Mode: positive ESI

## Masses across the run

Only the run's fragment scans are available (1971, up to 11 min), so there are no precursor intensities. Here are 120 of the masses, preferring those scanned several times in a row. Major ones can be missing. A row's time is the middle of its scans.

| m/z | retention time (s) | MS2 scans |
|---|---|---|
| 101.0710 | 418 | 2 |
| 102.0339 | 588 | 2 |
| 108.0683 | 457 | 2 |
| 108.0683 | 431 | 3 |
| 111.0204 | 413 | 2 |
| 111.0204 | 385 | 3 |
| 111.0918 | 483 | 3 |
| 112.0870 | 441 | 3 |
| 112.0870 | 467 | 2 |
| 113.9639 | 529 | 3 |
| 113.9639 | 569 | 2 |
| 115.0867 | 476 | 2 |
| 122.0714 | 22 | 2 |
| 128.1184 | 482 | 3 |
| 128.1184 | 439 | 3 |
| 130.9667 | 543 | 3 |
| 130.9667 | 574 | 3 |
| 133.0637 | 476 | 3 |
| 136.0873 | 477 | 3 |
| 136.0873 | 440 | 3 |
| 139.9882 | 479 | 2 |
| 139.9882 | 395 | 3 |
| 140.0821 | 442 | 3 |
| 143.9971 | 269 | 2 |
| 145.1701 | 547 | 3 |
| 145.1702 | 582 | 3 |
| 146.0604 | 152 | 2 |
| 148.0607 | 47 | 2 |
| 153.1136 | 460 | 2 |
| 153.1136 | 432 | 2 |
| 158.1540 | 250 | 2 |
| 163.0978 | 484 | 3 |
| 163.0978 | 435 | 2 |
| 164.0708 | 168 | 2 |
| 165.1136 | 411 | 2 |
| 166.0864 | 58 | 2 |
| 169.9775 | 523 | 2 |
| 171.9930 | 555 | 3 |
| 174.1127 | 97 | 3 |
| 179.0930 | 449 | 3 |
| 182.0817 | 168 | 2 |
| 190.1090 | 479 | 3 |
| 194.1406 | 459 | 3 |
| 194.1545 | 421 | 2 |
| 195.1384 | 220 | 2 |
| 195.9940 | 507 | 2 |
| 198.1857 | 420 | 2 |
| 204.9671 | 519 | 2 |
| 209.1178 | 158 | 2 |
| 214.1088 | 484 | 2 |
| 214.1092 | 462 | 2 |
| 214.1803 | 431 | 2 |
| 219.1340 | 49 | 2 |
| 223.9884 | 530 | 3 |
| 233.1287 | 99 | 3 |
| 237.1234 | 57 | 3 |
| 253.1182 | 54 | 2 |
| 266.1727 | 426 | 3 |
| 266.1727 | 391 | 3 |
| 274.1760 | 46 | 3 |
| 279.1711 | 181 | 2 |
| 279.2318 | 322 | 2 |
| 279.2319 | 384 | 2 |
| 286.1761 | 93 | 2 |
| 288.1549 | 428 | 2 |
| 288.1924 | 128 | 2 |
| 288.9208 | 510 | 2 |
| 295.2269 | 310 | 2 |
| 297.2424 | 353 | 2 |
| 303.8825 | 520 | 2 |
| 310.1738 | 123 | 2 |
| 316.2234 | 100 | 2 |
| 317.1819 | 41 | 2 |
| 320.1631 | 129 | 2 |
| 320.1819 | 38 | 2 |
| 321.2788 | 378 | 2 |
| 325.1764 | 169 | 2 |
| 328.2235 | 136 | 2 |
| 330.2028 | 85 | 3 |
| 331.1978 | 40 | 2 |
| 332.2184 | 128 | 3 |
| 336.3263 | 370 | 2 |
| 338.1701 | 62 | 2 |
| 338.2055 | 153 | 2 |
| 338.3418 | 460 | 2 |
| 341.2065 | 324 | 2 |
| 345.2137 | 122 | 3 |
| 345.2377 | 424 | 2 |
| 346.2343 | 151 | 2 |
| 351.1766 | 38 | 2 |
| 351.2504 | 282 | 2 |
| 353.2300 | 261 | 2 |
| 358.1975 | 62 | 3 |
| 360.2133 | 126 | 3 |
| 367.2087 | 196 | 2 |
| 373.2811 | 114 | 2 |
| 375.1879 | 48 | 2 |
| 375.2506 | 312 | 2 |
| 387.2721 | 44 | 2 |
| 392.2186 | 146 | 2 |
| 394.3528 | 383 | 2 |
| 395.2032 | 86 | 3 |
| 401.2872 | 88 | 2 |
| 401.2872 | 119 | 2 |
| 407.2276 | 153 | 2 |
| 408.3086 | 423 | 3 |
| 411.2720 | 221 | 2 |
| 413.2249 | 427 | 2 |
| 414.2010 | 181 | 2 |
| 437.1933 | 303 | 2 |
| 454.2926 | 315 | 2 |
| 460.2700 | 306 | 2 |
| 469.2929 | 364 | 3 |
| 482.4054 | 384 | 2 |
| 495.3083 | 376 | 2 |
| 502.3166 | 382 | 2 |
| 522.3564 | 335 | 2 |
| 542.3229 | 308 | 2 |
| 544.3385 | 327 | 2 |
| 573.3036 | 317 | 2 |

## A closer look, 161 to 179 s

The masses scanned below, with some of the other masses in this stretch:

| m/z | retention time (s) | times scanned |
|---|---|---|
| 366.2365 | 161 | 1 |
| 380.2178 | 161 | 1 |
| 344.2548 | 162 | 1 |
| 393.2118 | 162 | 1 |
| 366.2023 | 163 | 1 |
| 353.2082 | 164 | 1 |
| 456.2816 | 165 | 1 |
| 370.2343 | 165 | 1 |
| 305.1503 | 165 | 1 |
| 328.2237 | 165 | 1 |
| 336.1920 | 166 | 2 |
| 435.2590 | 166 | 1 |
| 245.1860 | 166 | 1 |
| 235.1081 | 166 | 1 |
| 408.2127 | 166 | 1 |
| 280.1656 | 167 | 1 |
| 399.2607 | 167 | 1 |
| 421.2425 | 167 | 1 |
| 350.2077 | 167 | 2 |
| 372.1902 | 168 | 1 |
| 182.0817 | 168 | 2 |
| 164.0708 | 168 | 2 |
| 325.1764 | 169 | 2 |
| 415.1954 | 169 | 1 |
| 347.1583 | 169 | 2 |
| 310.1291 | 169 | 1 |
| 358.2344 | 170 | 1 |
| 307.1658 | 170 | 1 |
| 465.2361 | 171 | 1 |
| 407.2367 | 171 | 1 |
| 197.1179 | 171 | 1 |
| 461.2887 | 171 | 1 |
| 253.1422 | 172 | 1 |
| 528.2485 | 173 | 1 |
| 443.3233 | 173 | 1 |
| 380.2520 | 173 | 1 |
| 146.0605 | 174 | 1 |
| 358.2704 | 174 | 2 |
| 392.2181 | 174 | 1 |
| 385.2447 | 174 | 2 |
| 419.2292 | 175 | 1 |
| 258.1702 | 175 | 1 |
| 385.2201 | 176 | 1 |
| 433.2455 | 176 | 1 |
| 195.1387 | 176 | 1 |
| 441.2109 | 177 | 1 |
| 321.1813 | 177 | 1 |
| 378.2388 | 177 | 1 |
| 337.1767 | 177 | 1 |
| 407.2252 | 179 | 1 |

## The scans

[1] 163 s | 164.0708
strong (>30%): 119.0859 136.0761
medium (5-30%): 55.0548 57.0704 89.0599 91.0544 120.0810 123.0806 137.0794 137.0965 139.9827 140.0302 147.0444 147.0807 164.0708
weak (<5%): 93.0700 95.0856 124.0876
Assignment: Composition C9H10NO2+; not identified further. Confidence 1.00.
Fragment ions: 55.0548 C4H7+; 91.0544 C7H7+ loss of C2H3NO2; 93.0700 C7H9+ loss of C2HNO2; 120.0810 C8H10N+ loss of CO2; 136.0761 C8H10NO+ loss of CO; 147.0444 C9H7O2+ loss of NH3; 164.0708 precursor
Structure candidates for C9H11NO3 [M+H-H2O]+, most likely first: Tyrosine, NC(Cc1ccc(O)cc1)C(=O)O (15%); not listed (85%)

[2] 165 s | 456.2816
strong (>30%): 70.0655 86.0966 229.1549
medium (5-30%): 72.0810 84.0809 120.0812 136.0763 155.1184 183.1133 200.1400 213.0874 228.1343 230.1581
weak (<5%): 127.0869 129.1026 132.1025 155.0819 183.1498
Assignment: Composition C21H38N5O6+; not identified further. Confidence 0.99.
Fragment ions: 70.0655 C4H8N+; 72.0810 C4H10N+; 84.0809 C5H10N+; 86.0966 C5H12N+; 120.0812 C8H10N+; 127.0869 C6H11N2O+; 129.1026 C6H13N2O+; 136.0763 C8H10NO+; 155.1184 C8H15N2O+; 183.1133 C9H15N2O2+; 183.1498 C10H19N2O+; 200.1400 C9H18N3O2+; 213.0874 C9H13N2O4+; 228.1343 C10H18N3O3+; 229.1549 C11H21N2O3+

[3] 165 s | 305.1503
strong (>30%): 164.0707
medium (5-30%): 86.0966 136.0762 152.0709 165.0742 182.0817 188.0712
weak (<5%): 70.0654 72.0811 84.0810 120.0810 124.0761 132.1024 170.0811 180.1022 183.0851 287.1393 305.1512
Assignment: Composition C16H21N2O4+; not identified further. Confidence 1.00. Class: Pyridines and derivatives.
Fragment ions: 70.0654 C4H8N+; 72.0811 C4H10N+; 86.0966 C5H12N+; 136.0762 C8H10NO+; 152.0709 C8H10NO2+; 164.0707 C9H10NO2+; 182.0817 C9H12NO3+; 188.0712 C11H10NO2+; 305.1512 precursor

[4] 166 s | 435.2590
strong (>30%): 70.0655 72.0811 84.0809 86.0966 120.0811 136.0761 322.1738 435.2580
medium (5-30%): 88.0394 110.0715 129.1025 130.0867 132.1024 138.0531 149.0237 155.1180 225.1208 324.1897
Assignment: Low-mass fragments fit 155.1180 C8H15N2O+, 136.0761 C8H10NO+, 132.1024 C6H14NO2+, 130.0867 C6H12NO2+, 129.1025 C6H13N2O+, 120.0811 C8H10N+, 110.0715 C5H8N3+, 88.0394 C3H6NO2+, 86.0966 C5H12N+, 84.0809 C5H10N+, 72.0811 C4H10N+, 70.0655 C4H8N+.

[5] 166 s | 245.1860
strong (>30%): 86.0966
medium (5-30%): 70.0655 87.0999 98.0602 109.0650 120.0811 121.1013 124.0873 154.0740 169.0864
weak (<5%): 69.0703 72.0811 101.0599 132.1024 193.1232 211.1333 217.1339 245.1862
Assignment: Ion C12H25N2O3+, likely [M+H]+ of C12H24N2O3; structure open. Confidence 0.95. Class: Carboxylic acids and derivatives.
Fragment ions: 70.0655 C4H8N+; 86.0966 C5H12N+; 98.0602 C5H8NO+; 101.0599 C5H9O2+; 109.0650 C7H9O+; 120.0811 C8H10N+; 121.1013 C9H13+; 132.1024 C6H14NO2+; 245.1862 precursor
Structure candidates for C12H24N2O3 [M+H]+, most likely first: Isoleucylisoleucine, CCC(C)C(N)C(=O)NC(C(=O)O)C(C)CC (8%); H-Leu-Ile-OH, CCC(C)C(NC(=O)C(N)CC(C)C)C(=O)O (6%); Leucylleucine, CC(C)CC(N)C(=O)NC(CC(C)C)C(=O)O (5%); H-Ile-Leu-OH, CCC(C)C(N)C(=O)NC(CC(C)C)C(=O)O (4%); not listed (77%)

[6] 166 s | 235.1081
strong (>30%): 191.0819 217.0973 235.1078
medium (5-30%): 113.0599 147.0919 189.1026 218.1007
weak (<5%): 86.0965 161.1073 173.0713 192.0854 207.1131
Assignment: Composition C12H15N2O3+; not identified further. Confidence 1.00.
Fragment ions: 113.0599 C6H9O2+; 147.0919 C9H11N2+ loss of C3H4O3; 161.1073 C10H13N2+ loss of C2H2O3; 189.1026 C11H13N2O+ loss of CH2O2; 191.0819 C10H11N2O2+ loss of C2H4O; 217.0973 C12H13N2O2+ loss of H2O; 235.1078 precursor

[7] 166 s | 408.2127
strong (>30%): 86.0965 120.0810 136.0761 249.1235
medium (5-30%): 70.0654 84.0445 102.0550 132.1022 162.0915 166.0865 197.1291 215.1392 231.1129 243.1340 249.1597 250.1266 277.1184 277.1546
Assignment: Ion C20H30N3O6+, likely [M+H]+ of C20H29N3O6; structure open. Confidence 0.98.
Fragment ions: 70.0654 C4H8N+; 84.0445 C4H6NO+; 86.0965 C5H12N+; 102.0550 C4H8NO2+; 120.0810 C8H10N+; 132.1022 C6H14NO2+; 136.0761 C8H10NO+; 162.0915 C10H12NO+; 166.0865 C9H12NO2+; 197.1291 C10H17N2O2+; 215.1392 C10H19N2O3+; 231.1129 C13H15N2O2+; 243.1340 C11H19N2O4+; 249.1235 C13H17N2O3+; 249.1597 C14H21N2O2+; 277.1184 C14H17N2O4+; 277.1546 C15H21N2O3+
Structure candidates for C20H29N3O6 [M+H]+, most likely first: Glu-Leu-Phe, CC(C)CC(NC(=O)C(N)CCC(=O)O)C(=O)NC(Cc1ccccc1)C(=O)O (8%); Glu-Ile-Phe, CCC(C)C(NC(=O)C(N)CCC(=O)O)C(=O)NC(Cc1ccccc1)C(=O)O (3%); not listed (89%)

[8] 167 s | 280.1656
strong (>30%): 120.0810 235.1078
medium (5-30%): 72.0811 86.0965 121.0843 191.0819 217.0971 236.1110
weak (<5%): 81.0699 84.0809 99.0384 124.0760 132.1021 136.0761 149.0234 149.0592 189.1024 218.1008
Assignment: Ion formula probably C14H22N3O3+. Confidence 0.86.
Fragment ions: 72.0811 C4H10N+; 84.0809 C5H10N+; 86.0965 C5H12N+; 120.0810 C8H10N+; 124.0760 C7H10NO+; 149.0234 C8H5O3+; 189.1024 C11H13N2O+ loss of C3H9NO2; 191.0819 C10H11N2O2+ loss of C4H11NO; 217.0971 C12H13N2O2+; 235.1078 C12H15N2O3+ loss of C2H7N

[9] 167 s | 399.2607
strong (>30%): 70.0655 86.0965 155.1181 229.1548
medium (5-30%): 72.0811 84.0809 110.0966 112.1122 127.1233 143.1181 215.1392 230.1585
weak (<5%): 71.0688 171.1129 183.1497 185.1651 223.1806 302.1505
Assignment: [M+H]+ of C19H34N4O5; a weak lead is CCC(C)C(NC(=O)C1CCCN1C(=O)C(NC(=O)C(C)N)C(C)C)C(=O)O or something close to it. Confidence 0.52.
Fragment ions: 70.0655 C4H8N+; 72.0811 C4H10N+; 84.0809 C5H10N+; 86.0965 C5H12N+; 110.0966 C7H12N+; 112.1122 C7H14N+; 127.1233 C7H15N2+; 143.1181 C7H15N2O+; 155.1181 C8H15N2O+; 185.1651 C10H21N2O+; 215.1392 C10H19N2O3+; 229.1548 C11H21N2O3+
Structure candidates for C19H34N4O5 [M+H]+, most likely first: CCC(C)C(NC(=O)C1CCCN1C(=O)C(NC(=O)C(C)N)C(C)C)C(=O)O (36%); CC(C)CC(NC(=O)C1CCCN1C(=O)C(NC(=O)C(C)N)C(C)C)C(=O)O (in silico) (3%); not listed (61%)

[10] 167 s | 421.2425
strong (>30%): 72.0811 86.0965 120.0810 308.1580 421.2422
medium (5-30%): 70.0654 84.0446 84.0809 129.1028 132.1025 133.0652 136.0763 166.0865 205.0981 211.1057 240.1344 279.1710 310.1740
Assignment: Appears at about the same time as scan 9, and the two masses fit one molecule, C19H34N4O5, as [M+H]+ there and [M+Na]+ here. That would make the ion C19H34N4NaO5+.
Fragment ions: 70.0654 C4H8N+; 72.0811 C4H10N+; 84.0446 C4H6NO+; 84.0809 C5H10N+; 86.0965 C5H12N+; 120.0810 C8H10N+; 129.1028 C6H13N2O+; 132.1025 C6H14NO2+; 133.0652 C9H9O+; 136.0763 C8H10NO+; 166.0865 C9H12NO2+; 205.0981 C11H13N2O2+; 211.1057 C8H16N2NaO3+; 240.1344 C11H18N3O3+; 279.1710 C15H23N2O3+; 308.1580 C13H23N3NaO4+; 310.1740 C13H25N3NaO4+; 421.2422 precursor

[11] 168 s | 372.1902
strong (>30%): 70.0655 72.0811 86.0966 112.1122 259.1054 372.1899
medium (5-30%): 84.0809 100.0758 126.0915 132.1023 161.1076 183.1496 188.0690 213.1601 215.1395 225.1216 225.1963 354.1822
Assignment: Ion formula probably C18H27N3NaO4+. Another ion of the same compound would help confirm this. Confidence 0.72.
Fragment ions: 70.0655 C4H8N+; 72.0811 C4H10N+; 84.0809 C5H10N+; 86.0966 C5H12N+; 100.0758 C5H10NO+; 112.1122 C7H14N+; 126.0915 C7H12NO+; 132.1023 C6H14NO2+; 161.1076 C10H13N2+; 183.1496 C10H19N2O+; 188.0690 C9H11NNaO2+; 213.1601 C11H21N2O2+; 215.1395 C10H19N2O3+; 225.1216 C9H18N2NaO3+; 225.1963 C13H25N2O+; 259.1054 C12H16N2NaO3+; 372.1899 precursor

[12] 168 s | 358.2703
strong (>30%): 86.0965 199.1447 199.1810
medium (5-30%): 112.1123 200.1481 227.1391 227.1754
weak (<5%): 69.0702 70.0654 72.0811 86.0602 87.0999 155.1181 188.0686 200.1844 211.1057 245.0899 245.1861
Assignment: Ion C18H36N3O4+, likely [M+H]+ of C18H35N3O4; structure open. Confidence 0.99.
Fragment ions: 86.0602 C4H8NO+; 86.0965 C5H12N+; 112.1123 C7H14N+; 199.1447 C10H19N2O2+; 199.1810 C11H23N2O+; 227.1391 C11H19N2O3+; 227.1754 C12H23N2O2+; 245.1861 C12H25N2O3+
Structure candidates for C18H35N3O4 [M+H]+, most likely first: Leu-leu-leu, CC(C)CC(N)C(=O)NC(CC(C)C)C(=O)NC(CC(C)C)C(=O)O (13%); not listed (87%)

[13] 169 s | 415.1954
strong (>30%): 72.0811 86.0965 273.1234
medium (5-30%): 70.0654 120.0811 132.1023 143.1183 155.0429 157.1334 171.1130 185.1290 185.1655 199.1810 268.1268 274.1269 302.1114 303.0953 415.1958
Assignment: Ion formula probably C19H28N4NaO5+. Another ion of the same compound would help confirm this. Confidence 0.72.
Fragment ions: 70.0654 C4H8N+; 72.0811 C4H10N+; 86.0965 C5H12N+; 120.0811 C8H10N+; 132.1023 C6H14NO2+; 143.1183 C7H15N2O+; 155.0429 C4H8N2NaO3+; 157.1334 C8H17N2O+; 171.1130 C8H15N2O2+; 185.1290 C9H17N2O2+; 185.1655 C10H21N2O+; 199.1810 C11H23N2O+; 268.1268 C10H19N3NaO4+; 273.1234 C15H17N2O3+; 302.1114 C13H17N3NaO4+; 303.0953 C13H16N2NaO5+; 415.1958 precursor

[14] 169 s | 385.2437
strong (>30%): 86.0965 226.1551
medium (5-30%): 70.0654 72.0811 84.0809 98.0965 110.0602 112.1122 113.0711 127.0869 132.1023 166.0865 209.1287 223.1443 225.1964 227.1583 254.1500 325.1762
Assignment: Ion C18H33N4O5+, likely [M+H]+ of C18H32N4O5; structure open. Confidence 0.73.
Fragment ions: 70.0654 C4H8N+; 72.0811 C4H10N+; 84.0809 C5H10N+; 86.0965 C5H12N+; 98.0965 C6H12N+; 110.0602 C6H8NO+; 112.1122 C7H14N+; 113.0711 C5H9N2O+; 127.0869 C6H11N2O+; 132.1023 C6H14NO2+; 166.0865 C9H12NO2+; 209.1287 C11H17N2O2+; 223.1443 C12H19N2O2+; 225.1964 C13H25N2O+; 226.1551 C11H20N3O2+; 254.1500 C12H20N3O3+; 325.1762 C16H25N2O5+ loss of C2H8N2

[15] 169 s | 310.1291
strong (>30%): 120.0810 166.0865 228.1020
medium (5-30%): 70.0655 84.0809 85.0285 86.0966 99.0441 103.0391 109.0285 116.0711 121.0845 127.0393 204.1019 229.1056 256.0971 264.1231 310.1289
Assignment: Ion C15H20NO6+, likely [M+H]+ of C15H19NO6; structure open. Confidence 0.98. Class: Carboxylic acids and derivatives.
Fragment ions: 70.0655 C4H8N+; 84.0809 C5H10N+; 85.0285 C4H5O2+; 86.0966 C5H12N+; 99.0441 C5H7O2+; 103.0391 C4H7O3+; 109.0285 C6H5O2+; 116.0711 C5H10NO2+; 120.0810 C8H10N+; 127.0393 C6H7O3+; 166.0865 C9H12NO2+; 204.1019 C12H14NO2+; 228.1020 C14H14NO2+; 256.0971 C15H14NO3+ loss of 3 H2O; 264.1231 C14H18NO4+ loss of CH2O2; 310.1289 precursor
Structure candidates for C15H19NO6 [M+H]+, most likely first: CC(O)(CC(=O)O)CC(=O)NC(Cc1ccccc1)C(=O)O (in silico) (20%); not listed (80%)

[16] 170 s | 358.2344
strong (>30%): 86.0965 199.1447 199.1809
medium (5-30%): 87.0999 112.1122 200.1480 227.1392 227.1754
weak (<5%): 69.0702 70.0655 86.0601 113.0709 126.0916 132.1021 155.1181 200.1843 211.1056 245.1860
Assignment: Low-mass fragments fit 112.1122 C7H14N+, 86.0965 C5H12N+. Ranked ion formulas (unconfirmed): C17H32N3O5+ 0.10.

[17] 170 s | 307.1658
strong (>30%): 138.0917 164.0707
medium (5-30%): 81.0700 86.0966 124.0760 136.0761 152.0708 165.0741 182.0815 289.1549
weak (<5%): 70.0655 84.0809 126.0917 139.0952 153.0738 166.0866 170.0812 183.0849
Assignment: Composition C16H23N2O4+; not identified further. Confidence 0.99.
Fragment ions: 81.0700 C6H9+; 86.0966 C5H12N+; 124.0760 C7H10NO+; 126.0917 C7H12NO+; 136.0761 C8H10NO+; 138.0917 C8H12NO+; 152.0708 C8H10NO2+; 164.0707 C9H10NO2+; 166.0866 C9H12NO2+; 170.0812 C8H12NO3+; 182.0815 C9H12NO3+; 289.1549 C16H21N2O3+ loss of H2O

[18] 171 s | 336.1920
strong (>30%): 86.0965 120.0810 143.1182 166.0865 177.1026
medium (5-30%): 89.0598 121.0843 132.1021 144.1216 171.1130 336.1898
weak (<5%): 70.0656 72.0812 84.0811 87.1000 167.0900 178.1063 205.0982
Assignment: Composition C17H26N3O4+; not identified further. Confidence 1.00.
Fragment ions: 70.0656 C4H8N+; 84.0811 C5H10N+; 86.0965 C5H12N+; 120.0810 C8H10N+; 132.1021 C6H14NO2+; 143.1182 C7H15N2O+; 166.0865 C9H12NO2+; 171.1130 C8H15N2O2+; 177.1026 C10H13N2O+; 205.0982 C11H13N2O2+; 336.1898 precursor

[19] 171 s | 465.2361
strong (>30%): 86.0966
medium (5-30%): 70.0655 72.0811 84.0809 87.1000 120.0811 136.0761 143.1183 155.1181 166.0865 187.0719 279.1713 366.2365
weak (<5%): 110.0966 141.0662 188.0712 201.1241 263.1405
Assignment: Ion C22H33N4O7+, likely [M+H]+ of C22H32N4O7; structure open. Confidence 0.96.
Fragment ions: 70.0655 C4H8N+; 72.0811 C4H10N+; 84.0809 C5H10N+; 86.0966 C5H12N+; 120.0811 C8H10N+; 136.0761 C8H10NO+; 143.1183 C7H15N2O+; 155.1181 C8H15N2O+; 166.0865 C9H12NO2+; 187.0719 C7H11N2O4+; 201.1241 C9H17N2O3+; 279.1713 C15H23N2O3+

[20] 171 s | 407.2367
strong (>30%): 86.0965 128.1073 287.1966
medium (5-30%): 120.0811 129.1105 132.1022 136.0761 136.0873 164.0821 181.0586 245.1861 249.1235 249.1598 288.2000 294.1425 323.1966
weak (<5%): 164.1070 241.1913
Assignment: Low-mass fragments fit 136.0873 C7H10N3+, 136.0761 C8H10NO+, 132.1022 C6H14NO2+, 128.1073 C7H14NO+, 120.0811 C8H10N+, 86.0965 C5H12N+.

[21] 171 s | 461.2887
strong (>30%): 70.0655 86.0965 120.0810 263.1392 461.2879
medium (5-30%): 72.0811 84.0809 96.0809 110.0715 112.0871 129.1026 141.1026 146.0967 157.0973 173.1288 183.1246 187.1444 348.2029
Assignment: Low-mass fragments fit 173.1288 C8H17N2O2+, 157.0973 C7H13N2O2+, 146.0967 C10H12N+, 141.1026 C7H13N2O+, 129.1026 C6H13N2O+, 120.0810 C8H10N+, 112.0871 C5H10N3+, 110.0715 C5H8N3+, 96.0809 C6H10N+, 86.0965 C5H12N+, 84.0809 C5H10N+, 72.0811 C4H10N+, 70.0655 C4H8N+.

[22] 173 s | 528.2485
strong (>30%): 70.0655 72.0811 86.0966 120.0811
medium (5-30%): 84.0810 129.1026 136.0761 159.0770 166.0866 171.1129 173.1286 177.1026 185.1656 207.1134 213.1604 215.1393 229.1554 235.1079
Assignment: Low-mass fragments fit 173.1286 C8H17N2O2+, 171.1129 C8H15N2O2+, 166.0866 C9H12NO2+, 159.0770 C6H11N2O3+, 136.0761 C8H10NO+, 129.1026 C6H13N2O+, 120.0811 C8H10N+, 86.0966 C5H12N+, 84.0810 C5H10N+, 72.0811 C4H10N+, 70.0655 C4H8N+. Ranked ion formulas (unconfirmed): C23H38N5O7S+ 0.11.

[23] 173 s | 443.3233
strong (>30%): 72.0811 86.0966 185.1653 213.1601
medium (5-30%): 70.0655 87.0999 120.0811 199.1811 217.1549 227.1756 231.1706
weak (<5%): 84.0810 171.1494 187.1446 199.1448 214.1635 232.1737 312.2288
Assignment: Ion C22H43N4O5+, likely [M+H]+ of C22H42N4O5; structure open. Confidence 0.98.
Fragment ions: 70.0655 C4H8N+; 72.0811 C4H10N+; 84.0810 C5H10N+; 86.0966 C5H12N+; 120.0811 C8H10N+; 171.1494 C9H19N2O+; 185.1653 C10H21N2O+; 199.1448 C10H19N2O2+; 199.1811 C11H23N2O+; 213.1601 C11H21N2O2+; 217.1549 C10H21N2O3+; 227.1756 C12H23N2O2+; 231.1706 C11H23N2O3+

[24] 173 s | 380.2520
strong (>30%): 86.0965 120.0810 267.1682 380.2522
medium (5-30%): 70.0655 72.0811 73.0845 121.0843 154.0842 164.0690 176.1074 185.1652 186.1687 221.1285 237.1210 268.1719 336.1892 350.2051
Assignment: Elutes with scan 12, and the two masses fit one molecule, C18H35N3O4, as [M+H]+ there and [M+Na]+ here. The ion is then C18H35N3NaO4+.
Fragment ions: 70.0655 C4H8N+; 72.0811 C4H10N+; 86.0965 C5H12N+; 120.0810 C8H10N+; 154.0842 C6H13NNaO2+; 164.0690 C7H11NNaO2+; 176.1074 C11H14NO+; 185.1652 C10H21N2O+; 237.1210 C10H18N2NaO3+; 267.1682 C12H24N2NaO3+; 336.1892 C15H27N3NaO4+ loss of C3H8; 350.2051 C16H29N3NaO4+ loss of C2H6; 380.2522 precursor

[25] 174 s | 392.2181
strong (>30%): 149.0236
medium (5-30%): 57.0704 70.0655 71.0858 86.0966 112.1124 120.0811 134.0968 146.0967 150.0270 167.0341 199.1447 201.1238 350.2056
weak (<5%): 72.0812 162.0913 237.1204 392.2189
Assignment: Ion C20H30N3O5+, likely [M+H]+ of C20H29N3O5; structure open. Confidence 0.77.
Fragment ions: 57.0704 C4H9+; 70.0655 C4H8N+; 71.0858 C5H11+; 72.0812 C4H10N+; 86.0966 C5H12N+; 112.1124 C7H14N+; 120.0811 C8H10N+; 134.0968 C9H12N+; 146.0967 C10H12N+; 149.0236 C8H5O3+; 162.0913 C10H12NO+; 167.0341 C8H7O4+; 199.1447 C10H19N2O2+; 201.1238 C9H17N2O3+; 392.2189 precursor

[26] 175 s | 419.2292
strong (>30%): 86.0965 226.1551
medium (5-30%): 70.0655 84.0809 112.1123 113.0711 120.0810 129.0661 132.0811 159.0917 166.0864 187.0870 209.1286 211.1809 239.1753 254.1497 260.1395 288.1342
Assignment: Ion C21H31N4O5+, likely [M+H]+ of C21H30N4O5; structure open. Confidence 0.76.
Fragment ions: 70.0655 C4H8N+; 84.0809 C5H10N+; 86.0965 C5H12N+; 112.1123 C7H14N+; 113.0711 C5H9N2O+; 120.0810 C8H10N+; 129.0661 C5H9N2O2+; 132.0811 C9H10N+; 159.0917 C10H11N2+; 166.0864 C9H12NO2+; 187.0870 C11H11N2O+; 209.1286 C11H17N2O2+; 211.1809 C12H23N2O+; 226.1551 C11H20N3O2+; 239.1753 C13H23N2O2+; 254.1497 C12H20N3O3+; 260.1395 C14H18N3O2+; 288.1342 C15H18N3O3+

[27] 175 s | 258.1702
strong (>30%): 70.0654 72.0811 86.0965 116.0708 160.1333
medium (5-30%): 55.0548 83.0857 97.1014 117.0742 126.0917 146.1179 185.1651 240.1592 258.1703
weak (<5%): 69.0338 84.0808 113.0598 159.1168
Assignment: Ion C13H24NO4+, likely [M+H]+ of C13H23NO4; structure open. Confidence 0.89.
Fragment ions: 55.0548 C4H7+; 69.0338 C4H5O+; 70.0654 C4H8N+; 72.0811 C4H10N+; 83.0857 C6H11+; 84.0808 C5H10N+; 86.0965 C5H12N+; 97.1014 C7H13+; 113.0598 C6H9O2+; 116.0708 C5H10NO2+; 126.0917 C7H12NO+; 146.1179 C7H16NO2+; 159.1168 C12H15+; 160.1333 C8H18NO2+ loss of C5H6O2; 240.1592 C13H22NO3+ loss of H2O; 258.1703 precursor
Structure candidates for C13H23NO4 [M+H]+, most likely first: CCCCCC(O)CC(=O)N1CCCC1C(=O)O (in silico) (12%); not listed (88%)

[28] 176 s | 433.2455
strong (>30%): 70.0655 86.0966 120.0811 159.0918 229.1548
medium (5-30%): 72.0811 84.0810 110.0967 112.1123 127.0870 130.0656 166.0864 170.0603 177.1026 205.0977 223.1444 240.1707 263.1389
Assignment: Ion formula probably C22H33N4O5+. Confidence 0.52.
Fragment ions: 70.0655 C4H8N+; 72.0811 C4H10N+; 84.0810 C5H10N+; 86.0966 C5H12N+; 110.0967 C7H12N+; 112.1123 C7H14N+; 120.0811 C8H10N+; 127.0870 C6H11N2O+; 130.0656 C9H8N+; 159.0918 C10H11N2+; 166.0864 C9H12NO2+; 170.0603 C11H8NO+; 177.1026 C10H13N2O+; 205.0977 C11H13N2O2+; 223.1444 C12H19N2O2+; 229.1548 C11H21N2O3+; 240.1707 C12H22N3O2+; 263.1389 C14H19N2O3+

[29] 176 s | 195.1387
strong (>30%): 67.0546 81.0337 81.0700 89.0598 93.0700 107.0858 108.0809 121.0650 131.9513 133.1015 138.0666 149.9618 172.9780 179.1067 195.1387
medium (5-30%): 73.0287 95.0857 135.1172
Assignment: Neutral losses: C2H4O2 to 135.1172. Low-mass fragments fit 138.0666 C6H8N3O+, 135.1172 C10H15+, 133.1015 C10H13+, 121.0650 C8H9O+, 107.0858 C8H11+, 95.0857 C7H11+, 93.0700 C7H9+, 89.0598 C4H9O2+, 81.0700 C6H9+, 81.0337 C5H5O+, 73.0287 C3H5O2+, 67.0546 C5H7+.

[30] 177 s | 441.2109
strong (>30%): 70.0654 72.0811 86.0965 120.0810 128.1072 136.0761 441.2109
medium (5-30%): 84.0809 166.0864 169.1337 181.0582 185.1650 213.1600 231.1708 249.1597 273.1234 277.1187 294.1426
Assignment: Appears at about the same time as scan 26, and together they fit one molecule, C21H30N4O5, as [M+H]+ there and [M+Na]+ here. The ion is then C21H30N4NaO5+.
Fragment ions: 70.0654 C4H8N+; 72.0811 C4H10N+; 84.0809 C5H10N+; 86.0965 C5H12N+; 120.0810 C8H10N+; 128.1072 C7H14NO+; 136.0761 C8H10NO+; 166.0864 C9H12NO2+; 169.1337 C9H17N2O+; 181.0582 C6H10N2NaO3+; 185.1650 C10H21N2O+; 213.1600 C11H21N2O2+; 231.1708 C11H23N2O3+; 249.1597 C14H21N2O2+; 273.1234 C15H17N2O3+; 277.1187 C14H17N2O4+; 294.1426 C12H21N3NaO4+; 441.2109 precursor

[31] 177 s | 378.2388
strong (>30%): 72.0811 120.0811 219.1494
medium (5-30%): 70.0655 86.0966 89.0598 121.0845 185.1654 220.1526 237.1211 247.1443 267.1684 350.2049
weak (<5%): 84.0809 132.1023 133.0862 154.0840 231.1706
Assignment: [M+H]+ of C20H31N3O4; a weak lead is Phe-Leu-Val, CC(C)CC(NC(=O)C(N)Cc1ccccc1)C(=O)NC(C(=O)O)C(C)C or something close to it. Confidence 0.52.
Fragment ions: 70.0655 C4H8N+; 72.0811 C4H10N+; 86.0966 C5H12N+; 120.0811 C8H10N+; 132.1023 C6H14NO2+; 185.1654 C10H21N2O+; 219.1494 C13H19N2O+; 247.1443 C14H19N2O2+

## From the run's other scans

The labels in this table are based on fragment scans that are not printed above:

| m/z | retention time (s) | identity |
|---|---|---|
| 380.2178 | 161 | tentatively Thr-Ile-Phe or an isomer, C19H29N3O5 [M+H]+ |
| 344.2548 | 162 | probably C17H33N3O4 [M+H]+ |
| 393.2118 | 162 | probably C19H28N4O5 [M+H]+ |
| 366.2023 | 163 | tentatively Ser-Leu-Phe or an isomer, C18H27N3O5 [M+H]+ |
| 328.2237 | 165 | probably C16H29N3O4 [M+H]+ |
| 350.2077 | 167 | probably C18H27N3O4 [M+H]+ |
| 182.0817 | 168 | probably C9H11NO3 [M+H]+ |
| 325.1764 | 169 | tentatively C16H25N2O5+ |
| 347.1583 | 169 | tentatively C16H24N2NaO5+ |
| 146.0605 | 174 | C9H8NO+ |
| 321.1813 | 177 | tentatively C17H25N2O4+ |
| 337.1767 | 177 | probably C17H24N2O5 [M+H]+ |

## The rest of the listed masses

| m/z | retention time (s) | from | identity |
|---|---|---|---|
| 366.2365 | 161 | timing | probably [M+Na]+ of the molecule that gives 344.2548 (C17H33N3O4) |
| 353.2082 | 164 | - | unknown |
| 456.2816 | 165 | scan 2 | C21H38N5O6+ |
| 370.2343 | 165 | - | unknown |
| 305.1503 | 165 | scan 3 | C16H21N2O4+ |
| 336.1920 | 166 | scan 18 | C17H26N3O4+ |
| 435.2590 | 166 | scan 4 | unknown |
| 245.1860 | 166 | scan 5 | probably C12H24N2O3 [M+H]+ |
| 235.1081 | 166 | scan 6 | C12H15N2O3+ |
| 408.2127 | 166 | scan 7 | probably C20H29N3O6 [M+H]+ |
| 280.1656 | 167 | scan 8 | tentatively C14H22N3O3+ |
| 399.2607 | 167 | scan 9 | tentatively CCC(C)C(NC(=O)C1CCCN1C(=O)C(NC(=O)C(C)N)C(C)C)C(=O)O or an isomer, C19H34N4O5 [M+H]+ |
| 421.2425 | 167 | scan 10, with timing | probably [M+Na]+ of the molecule that gives 399.2607 (C19H34N4O5) |
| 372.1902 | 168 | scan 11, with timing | probably [M+Na]+ of the molecule that gives 350.2077 (C18H27N3O4) |
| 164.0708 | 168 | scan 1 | C9H10NO2+ |
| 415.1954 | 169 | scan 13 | tentatively C19H28N4NaO5+ |
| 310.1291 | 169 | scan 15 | probably C15H19NO6 [M+H]+ |
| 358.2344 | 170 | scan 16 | unknown |
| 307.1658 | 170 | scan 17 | C16H23N2O4+ |
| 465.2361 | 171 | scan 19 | probably C22H32N4O7 [M+H]+ |
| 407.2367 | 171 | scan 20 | unknown |
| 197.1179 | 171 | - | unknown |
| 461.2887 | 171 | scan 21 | unknown |
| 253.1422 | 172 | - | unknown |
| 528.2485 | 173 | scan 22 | unknown |
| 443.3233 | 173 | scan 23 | probably C22H42N4O5 [M+H]+ |
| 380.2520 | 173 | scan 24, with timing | probably [M+Na]+ of the molecule that gives 358.2704 (C18H35N3O4) |
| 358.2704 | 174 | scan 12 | probably C18H35N3O4 [M+H]+ |
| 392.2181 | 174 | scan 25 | probably C20H29N3O5 [M+H]+ |
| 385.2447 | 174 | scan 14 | probably C18H32N4O5 [M+H]+ |
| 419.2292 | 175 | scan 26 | probably C21H30N4O5 [M+H]+ |
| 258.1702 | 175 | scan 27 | probably C13H23NO4 [M+H]+ |
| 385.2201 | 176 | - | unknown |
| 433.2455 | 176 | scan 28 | tentatively C22H33N4O5+ |
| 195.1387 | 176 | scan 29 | unknown |
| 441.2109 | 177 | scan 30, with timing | probably [M+Na]+ of the molecule that gives 419.2292 (C21H30N4O5) |
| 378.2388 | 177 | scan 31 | tentatively Phe-Leu-Val or an isomer, C20H31N3O4 [M+H]+ |
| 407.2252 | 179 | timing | probably [M+Na]+ of the molecule that gives 385.2447 (C18H32N4O5) |

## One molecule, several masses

- At 162 s, 2 masses probably come from one molecule, C17H33N3O4: 344.2548 [M+H]+ and 366.2365 [M+Na]+.
- At 167 s, 2 masses probably come from one molecule, tentatively CCC(C)C(NC(=O)C1CCCN1C(=O)C(NC(=O)C(C)N)C(C)C)C(=O)O or an isomer (C19H34N4O5): 399.2607 [M+H]+ and 421.2425 [M+Na]+.
- At 167 s, 2 masses probably come from one molecule, C18H27N3O4: 350.2077 [M+H]+ and 372.1902 [M+Na]+.
- At 174 s, 2 masses probably come from one molecule, C18H35N3O4: 358.2704 [M+H]+ and 380.2520 [M+Na]+.
- At 174 s, 2 masses probably come from one molecule, C18H32N4O5: 385.2447 [M+H]+ and 407.2252 [M+Na]+.
- At 175 s, 2 masses probably come from one molecule, C21H30N4O5: 419.2292 [M+H]+ and 441.2109 [M+Na]+.